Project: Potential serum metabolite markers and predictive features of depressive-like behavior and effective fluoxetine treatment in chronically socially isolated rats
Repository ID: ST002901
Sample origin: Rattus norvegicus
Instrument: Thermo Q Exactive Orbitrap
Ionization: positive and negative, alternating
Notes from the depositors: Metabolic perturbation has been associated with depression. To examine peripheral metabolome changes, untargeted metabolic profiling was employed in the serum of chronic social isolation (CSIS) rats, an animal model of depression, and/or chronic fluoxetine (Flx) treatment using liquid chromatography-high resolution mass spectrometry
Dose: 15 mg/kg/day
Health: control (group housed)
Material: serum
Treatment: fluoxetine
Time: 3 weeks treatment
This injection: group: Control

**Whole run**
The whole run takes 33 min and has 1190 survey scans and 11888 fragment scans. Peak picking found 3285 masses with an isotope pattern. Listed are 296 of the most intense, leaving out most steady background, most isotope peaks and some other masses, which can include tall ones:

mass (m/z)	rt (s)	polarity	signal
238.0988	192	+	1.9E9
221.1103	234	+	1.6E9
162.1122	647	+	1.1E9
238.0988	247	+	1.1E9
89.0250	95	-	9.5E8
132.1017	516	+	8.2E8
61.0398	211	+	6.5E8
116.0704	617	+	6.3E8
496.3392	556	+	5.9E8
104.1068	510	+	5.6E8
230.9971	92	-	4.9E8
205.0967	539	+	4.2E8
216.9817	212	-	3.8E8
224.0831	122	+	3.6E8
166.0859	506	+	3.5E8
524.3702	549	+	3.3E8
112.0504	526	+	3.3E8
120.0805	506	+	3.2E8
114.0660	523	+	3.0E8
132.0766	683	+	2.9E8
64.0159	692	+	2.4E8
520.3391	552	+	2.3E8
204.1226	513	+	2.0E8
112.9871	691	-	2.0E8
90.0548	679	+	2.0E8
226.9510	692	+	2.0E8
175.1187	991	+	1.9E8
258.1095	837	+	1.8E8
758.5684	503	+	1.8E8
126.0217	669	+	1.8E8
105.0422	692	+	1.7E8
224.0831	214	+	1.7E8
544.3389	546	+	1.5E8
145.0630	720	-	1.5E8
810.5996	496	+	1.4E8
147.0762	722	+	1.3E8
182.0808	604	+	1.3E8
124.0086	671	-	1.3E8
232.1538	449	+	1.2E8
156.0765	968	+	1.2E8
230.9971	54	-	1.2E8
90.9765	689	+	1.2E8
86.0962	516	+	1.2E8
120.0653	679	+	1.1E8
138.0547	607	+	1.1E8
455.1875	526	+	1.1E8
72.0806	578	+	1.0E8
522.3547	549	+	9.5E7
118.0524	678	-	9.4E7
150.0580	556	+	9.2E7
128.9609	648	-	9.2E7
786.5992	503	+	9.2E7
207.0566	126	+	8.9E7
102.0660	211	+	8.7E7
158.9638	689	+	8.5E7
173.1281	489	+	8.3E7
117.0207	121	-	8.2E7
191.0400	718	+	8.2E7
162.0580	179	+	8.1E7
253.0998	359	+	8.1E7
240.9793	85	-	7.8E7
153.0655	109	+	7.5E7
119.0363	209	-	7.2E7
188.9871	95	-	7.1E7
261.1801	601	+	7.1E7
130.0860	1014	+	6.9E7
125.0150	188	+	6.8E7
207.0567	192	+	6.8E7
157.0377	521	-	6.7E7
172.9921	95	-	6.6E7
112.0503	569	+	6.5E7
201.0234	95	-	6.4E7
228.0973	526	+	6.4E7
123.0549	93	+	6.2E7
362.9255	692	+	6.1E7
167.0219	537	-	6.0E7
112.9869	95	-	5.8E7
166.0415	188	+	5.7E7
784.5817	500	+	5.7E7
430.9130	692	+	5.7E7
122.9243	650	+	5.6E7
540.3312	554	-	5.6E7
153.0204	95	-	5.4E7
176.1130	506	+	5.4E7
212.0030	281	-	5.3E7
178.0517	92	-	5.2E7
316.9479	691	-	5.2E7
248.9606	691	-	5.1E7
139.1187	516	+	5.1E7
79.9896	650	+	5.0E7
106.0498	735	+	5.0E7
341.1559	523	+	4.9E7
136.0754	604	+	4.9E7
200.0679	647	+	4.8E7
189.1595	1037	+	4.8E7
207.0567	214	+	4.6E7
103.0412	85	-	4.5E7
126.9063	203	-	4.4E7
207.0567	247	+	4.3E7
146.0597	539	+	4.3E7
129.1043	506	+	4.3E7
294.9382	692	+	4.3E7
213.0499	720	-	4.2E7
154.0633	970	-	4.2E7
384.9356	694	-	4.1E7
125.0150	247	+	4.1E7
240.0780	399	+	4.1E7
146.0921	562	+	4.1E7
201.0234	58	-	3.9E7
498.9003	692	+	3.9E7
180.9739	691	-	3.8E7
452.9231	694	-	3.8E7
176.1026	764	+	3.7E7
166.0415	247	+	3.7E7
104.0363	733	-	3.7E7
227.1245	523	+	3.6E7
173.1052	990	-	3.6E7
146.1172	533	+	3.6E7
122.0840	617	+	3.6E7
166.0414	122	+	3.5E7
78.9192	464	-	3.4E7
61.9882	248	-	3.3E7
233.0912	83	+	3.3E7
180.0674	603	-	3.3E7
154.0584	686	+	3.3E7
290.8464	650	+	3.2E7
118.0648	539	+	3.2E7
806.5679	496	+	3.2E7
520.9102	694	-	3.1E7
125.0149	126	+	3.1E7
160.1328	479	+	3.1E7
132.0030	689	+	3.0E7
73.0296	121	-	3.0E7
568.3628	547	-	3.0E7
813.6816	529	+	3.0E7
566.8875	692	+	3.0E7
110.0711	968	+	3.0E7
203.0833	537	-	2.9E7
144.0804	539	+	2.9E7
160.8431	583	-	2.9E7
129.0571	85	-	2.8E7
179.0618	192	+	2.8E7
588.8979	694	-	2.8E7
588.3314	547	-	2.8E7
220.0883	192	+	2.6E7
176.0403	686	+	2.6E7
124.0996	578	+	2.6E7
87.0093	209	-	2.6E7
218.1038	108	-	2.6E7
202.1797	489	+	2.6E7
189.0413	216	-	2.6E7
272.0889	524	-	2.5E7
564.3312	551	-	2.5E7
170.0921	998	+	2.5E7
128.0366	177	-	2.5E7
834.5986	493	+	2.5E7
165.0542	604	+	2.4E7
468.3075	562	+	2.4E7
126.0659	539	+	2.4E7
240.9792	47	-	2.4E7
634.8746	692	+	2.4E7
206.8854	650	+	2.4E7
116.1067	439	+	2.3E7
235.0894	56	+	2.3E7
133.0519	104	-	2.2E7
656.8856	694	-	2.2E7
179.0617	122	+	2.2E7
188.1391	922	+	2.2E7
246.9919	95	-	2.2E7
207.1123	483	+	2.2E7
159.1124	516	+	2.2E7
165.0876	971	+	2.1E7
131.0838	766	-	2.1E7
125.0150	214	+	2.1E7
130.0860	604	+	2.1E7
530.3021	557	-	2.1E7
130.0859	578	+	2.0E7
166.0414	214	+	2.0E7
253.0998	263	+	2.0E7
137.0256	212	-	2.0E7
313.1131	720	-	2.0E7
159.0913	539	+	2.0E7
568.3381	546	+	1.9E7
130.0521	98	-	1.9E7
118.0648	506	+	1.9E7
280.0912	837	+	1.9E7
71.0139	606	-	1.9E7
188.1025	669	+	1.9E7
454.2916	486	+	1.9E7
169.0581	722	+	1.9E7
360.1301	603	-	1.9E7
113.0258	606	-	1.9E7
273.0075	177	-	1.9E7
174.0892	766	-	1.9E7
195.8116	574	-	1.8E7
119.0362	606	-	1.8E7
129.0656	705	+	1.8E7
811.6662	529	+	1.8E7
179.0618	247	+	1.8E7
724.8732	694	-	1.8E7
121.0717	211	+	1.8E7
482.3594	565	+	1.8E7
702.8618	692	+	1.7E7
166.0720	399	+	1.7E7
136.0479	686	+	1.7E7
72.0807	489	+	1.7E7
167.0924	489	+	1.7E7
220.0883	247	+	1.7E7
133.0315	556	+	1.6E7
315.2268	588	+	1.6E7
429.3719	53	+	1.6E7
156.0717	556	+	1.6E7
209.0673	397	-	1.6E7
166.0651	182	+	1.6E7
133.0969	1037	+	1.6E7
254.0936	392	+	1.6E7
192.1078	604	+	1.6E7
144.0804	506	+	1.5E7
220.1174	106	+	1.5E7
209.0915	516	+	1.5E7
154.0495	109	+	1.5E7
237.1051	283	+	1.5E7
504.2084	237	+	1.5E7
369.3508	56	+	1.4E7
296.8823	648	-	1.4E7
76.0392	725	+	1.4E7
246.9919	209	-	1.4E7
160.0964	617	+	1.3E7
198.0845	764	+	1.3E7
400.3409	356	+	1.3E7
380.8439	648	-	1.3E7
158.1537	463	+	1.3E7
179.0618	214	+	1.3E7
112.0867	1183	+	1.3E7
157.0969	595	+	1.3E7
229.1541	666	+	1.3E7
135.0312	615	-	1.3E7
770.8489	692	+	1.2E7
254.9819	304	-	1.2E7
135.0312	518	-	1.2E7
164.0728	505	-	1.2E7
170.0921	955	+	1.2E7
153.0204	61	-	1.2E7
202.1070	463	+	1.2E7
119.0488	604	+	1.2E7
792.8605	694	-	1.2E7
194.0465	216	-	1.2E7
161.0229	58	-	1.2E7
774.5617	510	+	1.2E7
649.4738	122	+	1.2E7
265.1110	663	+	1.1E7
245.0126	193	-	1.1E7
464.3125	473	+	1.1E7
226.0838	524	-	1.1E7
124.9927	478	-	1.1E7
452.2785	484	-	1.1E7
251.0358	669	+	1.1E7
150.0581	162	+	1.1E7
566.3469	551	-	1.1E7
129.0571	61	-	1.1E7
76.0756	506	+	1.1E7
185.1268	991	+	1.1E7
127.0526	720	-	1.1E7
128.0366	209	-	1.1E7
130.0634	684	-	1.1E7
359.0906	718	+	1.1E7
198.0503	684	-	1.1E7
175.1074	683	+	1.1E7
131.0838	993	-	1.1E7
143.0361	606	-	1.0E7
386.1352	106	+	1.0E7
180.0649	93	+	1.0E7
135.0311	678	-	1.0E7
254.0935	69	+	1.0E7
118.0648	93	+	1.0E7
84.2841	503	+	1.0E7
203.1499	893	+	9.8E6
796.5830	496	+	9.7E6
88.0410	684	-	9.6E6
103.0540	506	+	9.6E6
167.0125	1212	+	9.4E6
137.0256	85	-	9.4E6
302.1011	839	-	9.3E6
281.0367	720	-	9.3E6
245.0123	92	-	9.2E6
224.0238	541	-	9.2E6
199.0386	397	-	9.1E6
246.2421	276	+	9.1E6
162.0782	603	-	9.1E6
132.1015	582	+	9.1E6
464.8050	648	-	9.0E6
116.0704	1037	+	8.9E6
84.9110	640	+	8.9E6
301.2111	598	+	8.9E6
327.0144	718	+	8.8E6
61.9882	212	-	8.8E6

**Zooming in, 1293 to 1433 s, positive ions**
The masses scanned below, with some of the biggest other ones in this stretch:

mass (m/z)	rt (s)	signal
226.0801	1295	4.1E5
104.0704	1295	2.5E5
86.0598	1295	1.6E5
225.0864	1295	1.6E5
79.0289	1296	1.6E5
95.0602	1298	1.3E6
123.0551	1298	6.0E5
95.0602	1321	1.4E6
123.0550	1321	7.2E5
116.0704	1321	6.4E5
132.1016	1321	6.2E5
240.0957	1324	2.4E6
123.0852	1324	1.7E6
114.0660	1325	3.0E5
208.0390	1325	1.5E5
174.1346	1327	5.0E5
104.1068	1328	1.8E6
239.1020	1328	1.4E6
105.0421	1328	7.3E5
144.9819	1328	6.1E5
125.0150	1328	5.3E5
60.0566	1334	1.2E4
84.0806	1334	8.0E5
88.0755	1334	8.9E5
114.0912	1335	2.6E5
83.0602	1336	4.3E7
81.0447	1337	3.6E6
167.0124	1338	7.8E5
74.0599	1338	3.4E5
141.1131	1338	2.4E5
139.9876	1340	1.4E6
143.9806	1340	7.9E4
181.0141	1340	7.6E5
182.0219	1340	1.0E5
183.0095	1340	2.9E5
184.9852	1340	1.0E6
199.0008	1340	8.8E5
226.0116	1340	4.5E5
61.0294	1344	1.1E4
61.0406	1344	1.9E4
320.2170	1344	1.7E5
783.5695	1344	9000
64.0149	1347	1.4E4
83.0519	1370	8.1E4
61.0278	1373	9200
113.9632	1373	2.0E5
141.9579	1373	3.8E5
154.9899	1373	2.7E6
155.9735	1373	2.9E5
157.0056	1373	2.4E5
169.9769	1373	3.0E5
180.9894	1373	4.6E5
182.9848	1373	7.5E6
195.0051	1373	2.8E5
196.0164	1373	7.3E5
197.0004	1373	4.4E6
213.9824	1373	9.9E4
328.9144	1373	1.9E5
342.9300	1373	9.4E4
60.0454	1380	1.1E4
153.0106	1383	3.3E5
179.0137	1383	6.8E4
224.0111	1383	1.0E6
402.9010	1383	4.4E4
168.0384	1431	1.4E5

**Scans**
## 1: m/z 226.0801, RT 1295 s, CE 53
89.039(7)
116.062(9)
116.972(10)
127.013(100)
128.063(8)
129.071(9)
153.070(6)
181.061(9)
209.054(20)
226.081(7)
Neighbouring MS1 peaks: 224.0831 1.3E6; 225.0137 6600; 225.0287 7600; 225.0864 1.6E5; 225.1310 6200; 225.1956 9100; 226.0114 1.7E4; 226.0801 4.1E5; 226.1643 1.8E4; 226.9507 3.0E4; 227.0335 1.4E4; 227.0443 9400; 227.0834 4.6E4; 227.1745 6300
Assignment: Precursor loses NH3 to 209.054. The ion is C12H15ClNO+. The selected precursor is its M+2 isotope peak.

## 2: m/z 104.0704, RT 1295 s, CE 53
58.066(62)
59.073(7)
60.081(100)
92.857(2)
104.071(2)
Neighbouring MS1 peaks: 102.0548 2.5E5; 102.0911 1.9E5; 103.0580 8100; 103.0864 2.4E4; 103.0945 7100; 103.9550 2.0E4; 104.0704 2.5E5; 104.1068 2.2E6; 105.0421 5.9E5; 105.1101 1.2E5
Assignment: Precursor loses CO2 to 60.081, CH2O2 to 58.066. Ion C4H10NO2+, likely [M+H]+ of C4H9NO2; structure open. The spectrum may be mixed.

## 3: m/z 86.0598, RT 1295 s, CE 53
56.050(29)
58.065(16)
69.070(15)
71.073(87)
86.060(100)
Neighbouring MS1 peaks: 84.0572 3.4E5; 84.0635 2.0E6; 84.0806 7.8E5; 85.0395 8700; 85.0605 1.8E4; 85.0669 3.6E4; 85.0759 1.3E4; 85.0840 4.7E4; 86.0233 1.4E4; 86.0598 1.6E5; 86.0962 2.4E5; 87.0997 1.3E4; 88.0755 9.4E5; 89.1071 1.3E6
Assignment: Precursor loses CH2O to 56.050. Fragment formulas: 58.065 C3H8N+, 56.050 C3H6N+. Ion C4H8NO+, likely [M+H]+ of C4H7NO; structure open. The spectrum may be mixed.

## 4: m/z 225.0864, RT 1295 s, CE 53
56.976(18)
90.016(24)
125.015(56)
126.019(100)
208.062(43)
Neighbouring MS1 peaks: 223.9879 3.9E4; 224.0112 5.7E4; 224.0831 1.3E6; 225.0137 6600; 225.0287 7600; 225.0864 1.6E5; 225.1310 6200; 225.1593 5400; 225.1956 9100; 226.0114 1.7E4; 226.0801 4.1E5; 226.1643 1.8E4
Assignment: Assigned product ions: 208.062 C10H10NO4+, 126.019 C5H4NO3+. The ion is C10H13N2O4+.

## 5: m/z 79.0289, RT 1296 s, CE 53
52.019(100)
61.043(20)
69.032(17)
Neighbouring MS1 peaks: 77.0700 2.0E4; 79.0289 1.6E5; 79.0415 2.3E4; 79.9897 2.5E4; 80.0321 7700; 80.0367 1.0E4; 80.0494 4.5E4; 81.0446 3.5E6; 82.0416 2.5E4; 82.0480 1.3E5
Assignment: Precursor loses HCN to 52.019. Ion C4H3N2+, likely [M+H]+ of C4H2N2; structure open.
Ranked candidates for C4H2N2 [M+H]+: fumaronitrile, N#CC=CC#N (13%); 2,6-diazabicyclo[2.2.0]hexa-1(6),2,4-triene, c1nc2ncc1-2 (4%); something else (83%)

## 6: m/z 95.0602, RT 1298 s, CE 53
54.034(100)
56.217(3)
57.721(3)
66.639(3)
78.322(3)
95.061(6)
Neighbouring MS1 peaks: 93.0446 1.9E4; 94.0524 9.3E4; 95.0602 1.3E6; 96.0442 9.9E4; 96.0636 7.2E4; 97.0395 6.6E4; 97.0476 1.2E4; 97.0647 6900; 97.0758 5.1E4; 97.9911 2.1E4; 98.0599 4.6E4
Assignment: The ion is C5H7N2+. This scan alone may not settle the call.

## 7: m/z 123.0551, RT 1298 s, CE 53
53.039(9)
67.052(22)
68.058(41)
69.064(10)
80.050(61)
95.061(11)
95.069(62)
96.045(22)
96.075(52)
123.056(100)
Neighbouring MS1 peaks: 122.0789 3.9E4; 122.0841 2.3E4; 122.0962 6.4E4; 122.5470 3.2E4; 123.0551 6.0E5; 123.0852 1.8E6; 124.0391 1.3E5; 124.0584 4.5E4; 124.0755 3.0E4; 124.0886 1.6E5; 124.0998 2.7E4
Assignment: Precursor loses HCN to 96.045, HNCO to 80.050. The ion is C6H7N2O+. The spectrum may be mixed.

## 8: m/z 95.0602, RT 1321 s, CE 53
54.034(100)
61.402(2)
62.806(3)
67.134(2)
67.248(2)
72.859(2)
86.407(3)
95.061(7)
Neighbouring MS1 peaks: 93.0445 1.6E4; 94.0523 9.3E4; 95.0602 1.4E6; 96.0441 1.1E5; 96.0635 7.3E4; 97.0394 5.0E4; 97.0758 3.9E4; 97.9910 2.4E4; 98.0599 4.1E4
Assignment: The ion is C5H7N2+. This scan alone may not settle the call.

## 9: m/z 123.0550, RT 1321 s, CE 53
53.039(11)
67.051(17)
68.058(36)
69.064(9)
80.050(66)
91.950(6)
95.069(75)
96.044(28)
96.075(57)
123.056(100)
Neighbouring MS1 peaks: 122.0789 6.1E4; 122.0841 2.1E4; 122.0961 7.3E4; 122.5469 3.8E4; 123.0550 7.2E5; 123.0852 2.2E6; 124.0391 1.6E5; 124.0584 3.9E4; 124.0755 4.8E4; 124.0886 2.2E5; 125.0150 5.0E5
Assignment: Precursor loses HCN to 96.044, HNCO to 80.050. The ion is C6H7N2O+. The spectrum may be mixed.

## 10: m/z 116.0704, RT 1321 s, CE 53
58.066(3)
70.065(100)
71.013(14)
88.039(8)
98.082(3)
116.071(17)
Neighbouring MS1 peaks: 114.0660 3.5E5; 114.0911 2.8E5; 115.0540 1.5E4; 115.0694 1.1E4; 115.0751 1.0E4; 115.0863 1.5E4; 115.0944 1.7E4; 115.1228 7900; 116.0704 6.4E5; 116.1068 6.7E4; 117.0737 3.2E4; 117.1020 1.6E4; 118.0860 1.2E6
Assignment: Precursor loses C2H7N to 71.013, CH2O2 to 70.065. Tentatively Proline, O=C(O)C1CCCN1 (C5H9NO2, [M+H]+). Likely class: Carboxylic acids and derivatives.
Ranked candidates for C5H9NO2 [M+H]+: Proline, O=C(O)C1CCCN1 (59%); something else (41%)

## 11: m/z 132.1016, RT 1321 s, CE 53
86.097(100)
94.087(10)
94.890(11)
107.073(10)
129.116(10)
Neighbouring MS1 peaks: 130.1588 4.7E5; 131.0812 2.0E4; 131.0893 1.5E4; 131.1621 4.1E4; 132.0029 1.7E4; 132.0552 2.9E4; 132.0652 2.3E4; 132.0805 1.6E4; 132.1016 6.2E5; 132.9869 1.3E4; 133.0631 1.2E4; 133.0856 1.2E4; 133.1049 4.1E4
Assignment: Precursor loses CH2O2 to 86.097. Ion C6H14NO2+, likely [M+H]+ of C6H13NO2; structure open. Likely class: Carboxylic acids and derivatives.
Ranked candidates for C6H13NO2 [M+H]+: Isoleucine, CCC(C)C(N)C(=O)O (27%); Leucine, CC(C)CC(N)C(=O)O (5%); something else (68%)

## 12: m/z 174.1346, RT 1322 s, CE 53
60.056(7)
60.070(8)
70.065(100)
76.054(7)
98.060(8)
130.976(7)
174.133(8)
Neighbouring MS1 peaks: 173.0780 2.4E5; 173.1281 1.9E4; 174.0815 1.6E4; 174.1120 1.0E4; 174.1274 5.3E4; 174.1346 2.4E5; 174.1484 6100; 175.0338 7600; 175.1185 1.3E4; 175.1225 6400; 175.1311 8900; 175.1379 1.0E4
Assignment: Ion C6H16N5O+, likely [M+H]+ of C6H15N5O; structure open.
Ranked candidates for C6H15N5O [M+H]+: 2-amino-5-carbamimidamidopentanimidic acid, N=C(N)NCCCC(N)C(N)=O (25%); something else (75%)

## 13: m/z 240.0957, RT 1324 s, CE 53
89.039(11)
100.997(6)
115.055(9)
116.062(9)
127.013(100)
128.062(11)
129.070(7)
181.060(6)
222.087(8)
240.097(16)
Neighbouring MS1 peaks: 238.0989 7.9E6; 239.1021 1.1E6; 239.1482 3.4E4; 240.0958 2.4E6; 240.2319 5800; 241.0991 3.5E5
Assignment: The ion is C13H17ClNO+. The selected precursor is its M+2 isotope peak.

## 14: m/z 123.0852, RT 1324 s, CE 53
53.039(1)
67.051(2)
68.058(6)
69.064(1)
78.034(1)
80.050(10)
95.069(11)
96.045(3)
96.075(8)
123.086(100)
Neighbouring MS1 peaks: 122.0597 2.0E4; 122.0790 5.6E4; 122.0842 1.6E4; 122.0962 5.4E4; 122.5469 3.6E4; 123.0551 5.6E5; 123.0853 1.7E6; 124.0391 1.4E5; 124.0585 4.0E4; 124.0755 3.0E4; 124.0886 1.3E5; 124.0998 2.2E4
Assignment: Precursor loses HCN to 96.075. Formula: undetermined. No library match.

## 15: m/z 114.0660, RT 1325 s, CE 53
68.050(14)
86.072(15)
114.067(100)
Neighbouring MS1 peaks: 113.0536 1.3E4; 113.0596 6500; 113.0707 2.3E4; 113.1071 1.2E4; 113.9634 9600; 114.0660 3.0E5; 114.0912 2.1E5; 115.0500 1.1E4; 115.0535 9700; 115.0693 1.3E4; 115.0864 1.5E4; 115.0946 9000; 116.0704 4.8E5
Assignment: Precursor loses CO to 86.072. Ion C4H8N3O+, likely [M+H]+ of C4H7N3O; structure open. This scan alone may not settle the call.
Ranked candidates: Creatine, CN(CC(=O)O)C(=N)N as [M+H-H2O]+ (19%); 4-imino-1-methylimidazolidin-2-one, CN1CC(=N)NC1=O as [M+H]+ (3%); Creatinine, CN1CC(=O)NC1=N as [M+H]+ (3%); something else (75%)

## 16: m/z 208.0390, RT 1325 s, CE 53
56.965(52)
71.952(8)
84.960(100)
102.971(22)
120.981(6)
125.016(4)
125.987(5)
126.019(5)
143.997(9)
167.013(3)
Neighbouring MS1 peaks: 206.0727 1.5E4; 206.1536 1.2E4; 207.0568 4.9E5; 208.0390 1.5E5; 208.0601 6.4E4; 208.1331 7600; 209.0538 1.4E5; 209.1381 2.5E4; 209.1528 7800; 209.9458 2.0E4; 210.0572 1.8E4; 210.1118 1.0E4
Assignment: Likely inorganic or metal-containing ion.

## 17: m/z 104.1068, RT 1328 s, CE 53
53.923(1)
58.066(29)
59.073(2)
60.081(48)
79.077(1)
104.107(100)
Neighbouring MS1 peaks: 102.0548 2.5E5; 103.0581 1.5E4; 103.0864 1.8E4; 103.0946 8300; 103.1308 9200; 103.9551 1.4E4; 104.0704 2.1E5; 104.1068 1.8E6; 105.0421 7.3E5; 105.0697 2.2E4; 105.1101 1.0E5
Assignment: Precursor loses C2H6O to 58.066. Tentatively Choline, C[N+](C)(C)CCO (C5H14NO, [M]+). Likely class: Organonitrogen compounds.
Ranked candidates for C5H14NO [M]+: Choline, C[N+](C)(C)CCO (58%); something else (42%)

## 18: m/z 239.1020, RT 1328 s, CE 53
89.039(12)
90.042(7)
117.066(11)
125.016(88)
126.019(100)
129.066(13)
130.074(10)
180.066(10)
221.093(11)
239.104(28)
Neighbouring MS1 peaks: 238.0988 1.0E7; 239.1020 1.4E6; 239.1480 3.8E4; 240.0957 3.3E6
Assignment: Precursor loses H2O to 221.093. The ion is C13H17ClNO+. The selected precursor is its M+1 isotope peak.

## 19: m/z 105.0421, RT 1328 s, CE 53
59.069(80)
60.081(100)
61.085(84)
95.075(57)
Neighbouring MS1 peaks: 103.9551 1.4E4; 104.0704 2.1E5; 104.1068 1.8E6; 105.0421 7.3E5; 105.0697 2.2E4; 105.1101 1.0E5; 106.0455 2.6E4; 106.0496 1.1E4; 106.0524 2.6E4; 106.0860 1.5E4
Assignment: The ion is C4H6N2Na+. Another ion of the same compound would help confirm this.

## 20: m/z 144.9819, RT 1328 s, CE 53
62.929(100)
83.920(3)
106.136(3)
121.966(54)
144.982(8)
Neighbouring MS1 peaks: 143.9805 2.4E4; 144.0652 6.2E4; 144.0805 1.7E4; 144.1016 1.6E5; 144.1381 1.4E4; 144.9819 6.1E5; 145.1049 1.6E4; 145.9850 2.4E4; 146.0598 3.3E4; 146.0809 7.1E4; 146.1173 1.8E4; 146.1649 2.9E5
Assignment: Likely inorganic or metal-containing ion.

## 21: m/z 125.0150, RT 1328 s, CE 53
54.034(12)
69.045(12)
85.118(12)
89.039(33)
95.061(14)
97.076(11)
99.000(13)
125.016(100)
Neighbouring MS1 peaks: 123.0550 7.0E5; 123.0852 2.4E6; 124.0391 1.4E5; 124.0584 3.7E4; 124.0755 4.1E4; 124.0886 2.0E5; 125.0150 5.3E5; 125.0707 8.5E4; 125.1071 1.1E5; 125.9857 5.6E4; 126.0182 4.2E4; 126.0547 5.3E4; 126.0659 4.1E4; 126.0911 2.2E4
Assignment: Precursor loses HCl to 89.039. The ion is C7H6Cl+. This scan alone may not settle the call.

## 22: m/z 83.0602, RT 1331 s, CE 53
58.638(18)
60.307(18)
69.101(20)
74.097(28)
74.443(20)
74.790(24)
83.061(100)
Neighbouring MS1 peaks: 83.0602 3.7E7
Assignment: The ion is C4H7N2+. This scan alone may not settle the call. Much of the strong signal is not assigned to this ion.

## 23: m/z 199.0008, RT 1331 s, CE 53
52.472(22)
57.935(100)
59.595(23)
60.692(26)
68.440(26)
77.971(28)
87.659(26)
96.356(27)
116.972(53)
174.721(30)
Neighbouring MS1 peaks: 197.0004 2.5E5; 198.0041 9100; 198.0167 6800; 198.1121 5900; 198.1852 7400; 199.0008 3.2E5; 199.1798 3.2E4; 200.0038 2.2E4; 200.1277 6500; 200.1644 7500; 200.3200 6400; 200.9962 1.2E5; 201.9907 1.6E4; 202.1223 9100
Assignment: Likely inorganic or metal-containing ion. This scan alone may not settle the call.

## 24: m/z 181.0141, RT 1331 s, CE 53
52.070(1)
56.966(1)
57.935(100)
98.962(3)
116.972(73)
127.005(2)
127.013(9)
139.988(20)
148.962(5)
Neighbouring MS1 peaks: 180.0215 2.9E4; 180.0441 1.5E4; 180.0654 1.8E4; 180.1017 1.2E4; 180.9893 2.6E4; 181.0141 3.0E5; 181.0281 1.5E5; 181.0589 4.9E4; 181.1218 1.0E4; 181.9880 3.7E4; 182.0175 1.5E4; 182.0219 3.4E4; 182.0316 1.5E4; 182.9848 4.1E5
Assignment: Likely inorganic or metal-containing ion.

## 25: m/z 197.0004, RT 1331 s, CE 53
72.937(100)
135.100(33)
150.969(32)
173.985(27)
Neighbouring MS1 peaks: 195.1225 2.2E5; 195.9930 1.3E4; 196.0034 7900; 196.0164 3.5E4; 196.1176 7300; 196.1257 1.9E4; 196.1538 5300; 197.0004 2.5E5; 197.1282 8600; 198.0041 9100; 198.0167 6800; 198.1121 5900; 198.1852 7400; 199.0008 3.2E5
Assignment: Likely inorganic or metal-containing ion.

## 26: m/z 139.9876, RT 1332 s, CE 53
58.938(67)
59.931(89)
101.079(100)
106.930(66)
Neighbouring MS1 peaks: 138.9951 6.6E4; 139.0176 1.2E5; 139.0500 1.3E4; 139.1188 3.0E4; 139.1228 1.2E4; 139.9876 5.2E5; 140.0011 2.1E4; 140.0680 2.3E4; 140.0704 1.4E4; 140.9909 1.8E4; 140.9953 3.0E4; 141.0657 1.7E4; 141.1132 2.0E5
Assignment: Likely inorganic or metal-containing ion.

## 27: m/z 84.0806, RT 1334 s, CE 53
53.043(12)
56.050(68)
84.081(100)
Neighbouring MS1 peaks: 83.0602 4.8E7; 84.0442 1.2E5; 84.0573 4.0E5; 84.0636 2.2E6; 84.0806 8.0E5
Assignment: Precursor loses C2H4 to 56.050. The ion is C5H10N+. This scan alone may not settle the call. The spectrum may be mixed.
Ranked candidates for C5H11NO [M+H-H2O]+: N-Butylformamide, CCCCNC=O (16%); Diethylformamide, CCN(C=O)CC (3%); something else (81%)

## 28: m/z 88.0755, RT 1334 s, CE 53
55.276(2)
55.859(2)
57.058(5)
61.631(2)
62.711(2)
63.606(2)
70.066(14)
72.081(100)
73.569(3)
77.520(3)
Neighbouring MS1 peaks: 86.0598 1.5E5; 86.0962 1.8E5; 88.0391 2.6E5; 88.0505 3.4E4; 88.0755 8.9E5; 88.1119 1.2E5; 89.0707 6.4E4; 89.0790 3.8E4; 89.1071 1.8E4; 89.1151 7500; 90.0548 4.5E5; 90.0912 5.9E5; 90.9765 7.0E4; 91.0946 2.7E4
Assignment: Precursor loses H2O to 70.066. Ion C4H10NO+, likely [M+H]+ of C4H9NO; structure open.

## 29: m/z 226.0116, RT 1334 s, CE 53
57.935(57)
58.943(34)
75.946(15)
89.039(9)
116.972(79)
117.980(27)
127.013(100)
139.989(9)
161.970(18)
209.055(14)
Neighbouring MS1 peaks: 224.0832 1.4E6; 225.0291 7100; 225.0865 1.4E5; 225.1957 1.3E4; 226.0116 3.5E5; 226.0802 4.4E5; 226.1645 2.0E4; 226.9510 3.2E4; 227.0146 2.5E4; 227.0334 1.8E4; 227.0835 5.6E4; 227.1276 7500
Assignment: Likely inorganic or metal-containing ion. The spectrum may be mixed.

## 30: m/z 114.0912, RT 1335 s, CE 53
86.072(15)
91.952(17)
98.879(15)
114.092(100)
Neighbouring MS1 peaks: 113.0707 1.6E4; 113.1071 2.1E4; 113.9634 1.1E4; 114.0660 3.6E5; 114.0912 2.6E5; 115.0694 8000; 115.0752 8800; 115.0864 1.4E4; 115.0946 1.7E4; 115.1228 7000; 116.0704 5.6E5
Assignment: Best ion formula, uncertain: C6H12NO+. This scan alone may not settle the call. The spectrum may be mixed.

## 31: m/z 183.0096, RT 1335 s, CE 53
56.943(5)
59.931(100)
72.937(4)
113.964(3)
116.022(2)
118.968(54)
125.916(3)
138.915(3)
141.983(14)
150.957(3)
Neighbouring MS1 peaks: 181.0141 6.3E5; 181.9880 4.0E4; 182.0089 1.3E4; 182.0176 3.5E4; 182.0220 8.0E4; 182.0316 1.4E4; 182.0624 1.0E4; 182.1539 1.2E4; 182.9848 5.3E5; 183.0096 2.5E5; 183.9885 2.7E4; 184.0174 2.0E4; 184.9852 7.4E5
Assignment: Likely inorganic or metal-containing ion. The spectrum may be mixed.

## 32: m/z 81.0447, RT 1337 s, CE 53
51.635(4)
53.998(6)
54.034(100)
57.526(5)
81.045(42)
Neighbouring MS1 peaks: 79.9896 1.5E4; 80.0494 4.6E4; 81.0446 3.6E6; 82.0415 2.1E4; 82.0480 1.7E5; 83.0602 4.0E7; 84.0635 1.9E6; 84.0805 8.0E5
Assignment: Precursor loses HCN to 54.034. Ion C4H5N2+, likely [M+H]+ of C4H4N2; structure open.
Ranked candidates for C4H4N2 [M+H]+: Pyrimidine, c1cncnc1 (29%); Pyridazine, c1ccnnc1 (7%); Pyrazine, c1cnccn1 (7%); something else (57%)

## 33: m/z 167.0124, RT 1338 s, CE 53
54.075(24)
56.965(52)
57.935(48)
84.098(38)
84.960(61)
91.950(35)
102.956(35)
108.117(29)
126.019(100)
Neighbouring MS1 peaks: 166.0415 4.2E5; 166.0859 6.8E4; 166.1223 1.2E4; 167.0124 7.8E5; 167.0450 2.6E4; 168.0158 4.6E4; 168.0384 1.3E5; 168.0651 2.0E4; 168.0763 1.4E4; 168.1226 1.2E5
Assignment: Likely inorganic or metal-containing ion.

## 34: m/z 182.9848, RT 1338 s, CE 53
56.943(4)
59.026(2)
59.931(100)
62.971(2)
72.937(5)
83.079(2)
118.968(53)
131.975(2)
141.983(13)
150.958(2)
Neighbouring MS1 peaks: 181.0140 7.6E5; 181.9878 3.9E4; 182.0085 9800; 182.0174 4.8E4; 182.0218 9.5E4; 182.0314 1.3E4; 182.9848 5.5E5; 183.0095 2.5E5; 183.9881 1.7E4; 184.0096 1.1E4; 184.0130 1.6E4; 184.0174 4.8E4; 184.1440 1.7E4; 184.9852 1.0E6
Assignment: Likely inorganic or metal-containing ion.

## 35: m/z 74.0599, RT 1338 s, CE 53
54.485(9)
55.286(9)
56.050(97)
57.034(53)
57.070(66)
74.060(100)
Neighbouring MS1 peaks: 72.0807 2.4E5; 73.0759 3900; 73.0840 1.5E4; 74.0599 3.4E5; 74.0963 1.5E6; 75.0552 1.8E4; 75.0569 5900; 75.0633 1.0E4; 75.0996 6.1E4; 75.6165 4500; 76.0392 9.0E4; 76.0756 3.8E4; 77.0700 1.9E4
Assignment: Precursor loses NH3 to 57.034, H2O to 56.050. Tentatively Aminoacetone, CC(=O)CN (C3H7NO, [M+H]+). The spectrum may be mixed.
Ranked candidates for C3H7NO [M+H]+: Aminoacetone, CC(=O)CN (50%); something else (50%)

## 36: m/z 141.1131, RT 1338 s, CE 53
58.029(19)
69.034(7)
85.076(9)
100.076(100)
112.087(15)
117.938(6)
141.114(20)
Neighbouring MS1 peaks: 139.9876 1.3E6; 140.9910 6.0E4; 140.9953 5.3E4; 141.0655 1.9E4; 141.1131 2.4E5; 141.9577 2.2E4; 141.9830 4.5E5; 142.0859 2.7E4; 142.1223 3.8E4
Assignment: Fragments: 112.087 C5H10N3+, 85.076 C4H9N2+. Best ion formula, uncertain: C6H13N4+. Much of the strong signal is not assigned to this ion.

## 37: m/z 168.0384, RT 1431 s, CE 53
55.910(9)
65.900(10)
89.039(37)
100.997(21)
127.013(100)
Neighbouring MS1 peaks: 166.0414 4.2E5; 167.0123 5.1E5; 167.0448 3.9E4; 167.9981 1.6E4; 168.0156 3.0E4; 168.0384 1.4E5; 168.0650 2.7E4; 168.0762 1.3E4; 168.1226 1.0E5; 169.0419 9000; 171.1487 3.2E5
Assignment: The ion is C9H9ClN+. The selected precursor is its M+2 isotope peak. The spectrum may be mixed.

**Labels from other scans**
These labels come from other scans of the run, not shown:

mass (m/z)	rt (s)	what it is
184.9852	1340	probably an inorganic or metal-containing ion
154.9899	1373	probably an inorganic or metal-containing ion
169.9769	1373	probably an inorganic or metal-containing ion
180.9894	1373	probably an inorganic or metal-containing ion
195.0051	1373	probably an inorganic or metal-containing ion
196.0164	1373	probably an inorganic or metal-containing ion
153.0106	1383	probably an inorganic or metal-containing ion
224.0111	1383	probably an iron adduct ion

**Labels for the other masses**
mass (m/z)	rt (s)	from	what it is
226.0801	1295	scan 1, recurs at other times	perhaps an isotope peak of C12H15ClNO+ (perhaps background, or a peak's tail)
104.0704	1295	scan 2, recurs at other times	probably C4H9NO2 [M+H]+ (the spectrum may be mixed) (perhaps background, or a peak's tail)
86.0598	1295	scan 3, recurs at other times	probably C4H7NO [M+H]+ (the spectrum may be mixed) (perhaps background, or a peak's tail)
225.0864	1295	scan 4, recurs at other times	C10H13N2O4+ (perhaps background, or a peak's tail)
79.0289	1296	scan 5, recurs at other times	probably C4H2N2 [M+H]+ (perhaps background, or a peak's tail)
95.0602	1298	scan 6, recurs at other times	probably C5H7N2+ (perhaps background, or a peak's tail)
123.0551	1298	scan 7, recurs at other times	probably C6H7N2O+ (the spectrum may be mixed) (perhaps background, or a peak's tail)
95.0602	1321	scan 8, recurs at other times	probably C5H7N2+ (perhaps background, or a peak's tail)
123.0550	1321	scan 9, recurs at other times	probably C6H7N2O+ (the spectrum may be mixed) (perhaps background, or a peak's tail)
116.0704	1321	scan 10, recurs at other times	tentatively Proline, C5H9NO2 [M+H]+ (perhaps background, or a peak's tail)
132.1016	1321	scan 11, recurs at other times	probably C6H13NO2 [M+H]+ (perhaps background, or a peak's tail)
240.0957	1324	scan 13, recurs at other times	perhaps an isotope peak of C13H17ClNO+ (perhaps background, or a peak's tail)
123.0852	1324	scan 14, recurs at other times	no label (perhaps background, or a peak's tail)
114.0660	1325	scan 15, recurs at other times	probably C4H7N3O [M+H]+ (perhaps background, or a peak's tail)
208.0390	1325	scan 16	probably an inorganic or metal-containing ion
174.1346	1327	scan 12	probably C6H15N5O [M+H]+
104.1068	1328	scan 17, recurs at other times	tentatively Choline, C5H14NO [M]+ (perhaps background, or a peak's tail)
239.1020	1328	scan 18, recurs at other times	perhaps an isotope peak of C13H17ClNO+ (perhaps background, or a peak's tail)
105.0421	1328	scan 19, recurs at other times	probably C4H6N2Na+ (perhaps background, or a peak's tail)
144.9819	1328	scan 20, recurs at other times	probably an inorganic or metal-containing ion (perhaps background, or a peak's tail)
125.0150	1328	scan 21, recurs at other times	probably C7H6Cl+ (perhaps background, or a peak's tail)
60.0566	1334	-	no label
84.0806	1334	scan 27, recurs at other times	probably C5H10N+ (the spectrum may be mixed) (perhaps background, or a peak's tail)
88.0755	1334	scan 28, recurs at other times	probably C4H9NO [M+H]+ (perhaps background, or a peak's tail)
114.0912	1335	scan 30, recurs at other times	tentatively C6H12NO+ (the spectrum may be mixed) (perhaps background, or a peak's tail)
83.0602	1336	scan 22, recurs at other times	probably C4H7N2+ (the spectrum may be mixed) (perhaps background, or a peak's tail)
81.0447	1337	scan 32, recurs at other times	probably C4H4N2 [M+H]+ (perhaps background, or a peak's tail)
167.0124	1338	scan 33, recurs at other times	probably an inorganic or metal-containing ion (perhaps background, or a peak's tail)
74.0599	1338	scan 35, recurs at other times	tentatively Aminoacetone, C3H7NO [M+H]+ (the spectrum may be mixed) (perhaps background, or a peak's tail)
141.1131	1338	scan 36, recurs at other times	tentatively C6H13N4+ (the spectrum may be mixed) (perhaps background, or a peak's tail)
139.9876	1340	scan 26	probably an inorganic or metal-containing ion
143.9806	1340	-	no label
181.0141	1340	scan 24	probably an inorganic or metal-containing ion
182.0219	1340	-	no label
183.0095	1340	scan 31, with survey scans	probably an isotope peak of 181.0141
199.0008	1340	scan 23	probably an inorganic or metal-containing ion
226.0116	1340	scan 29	probably an inorganic or metal-containing ion
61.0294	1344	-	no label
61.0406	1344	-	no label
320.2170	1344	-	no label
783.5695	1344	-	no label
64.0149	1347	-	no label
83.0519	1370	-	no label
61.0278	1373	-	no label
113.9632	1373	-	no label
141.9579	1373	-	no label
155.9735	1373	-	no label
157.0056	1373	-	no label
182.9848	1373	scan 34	probably an inorganic or metal-containing ion
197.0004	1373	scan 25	probably an inorganic or metal-containing ion
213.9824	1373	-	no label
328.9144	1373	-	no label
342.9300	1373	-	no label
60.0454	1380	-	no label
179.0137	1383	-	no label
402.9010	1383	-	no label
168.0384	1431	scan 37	perhaps an isotope peak of C9H9ClN+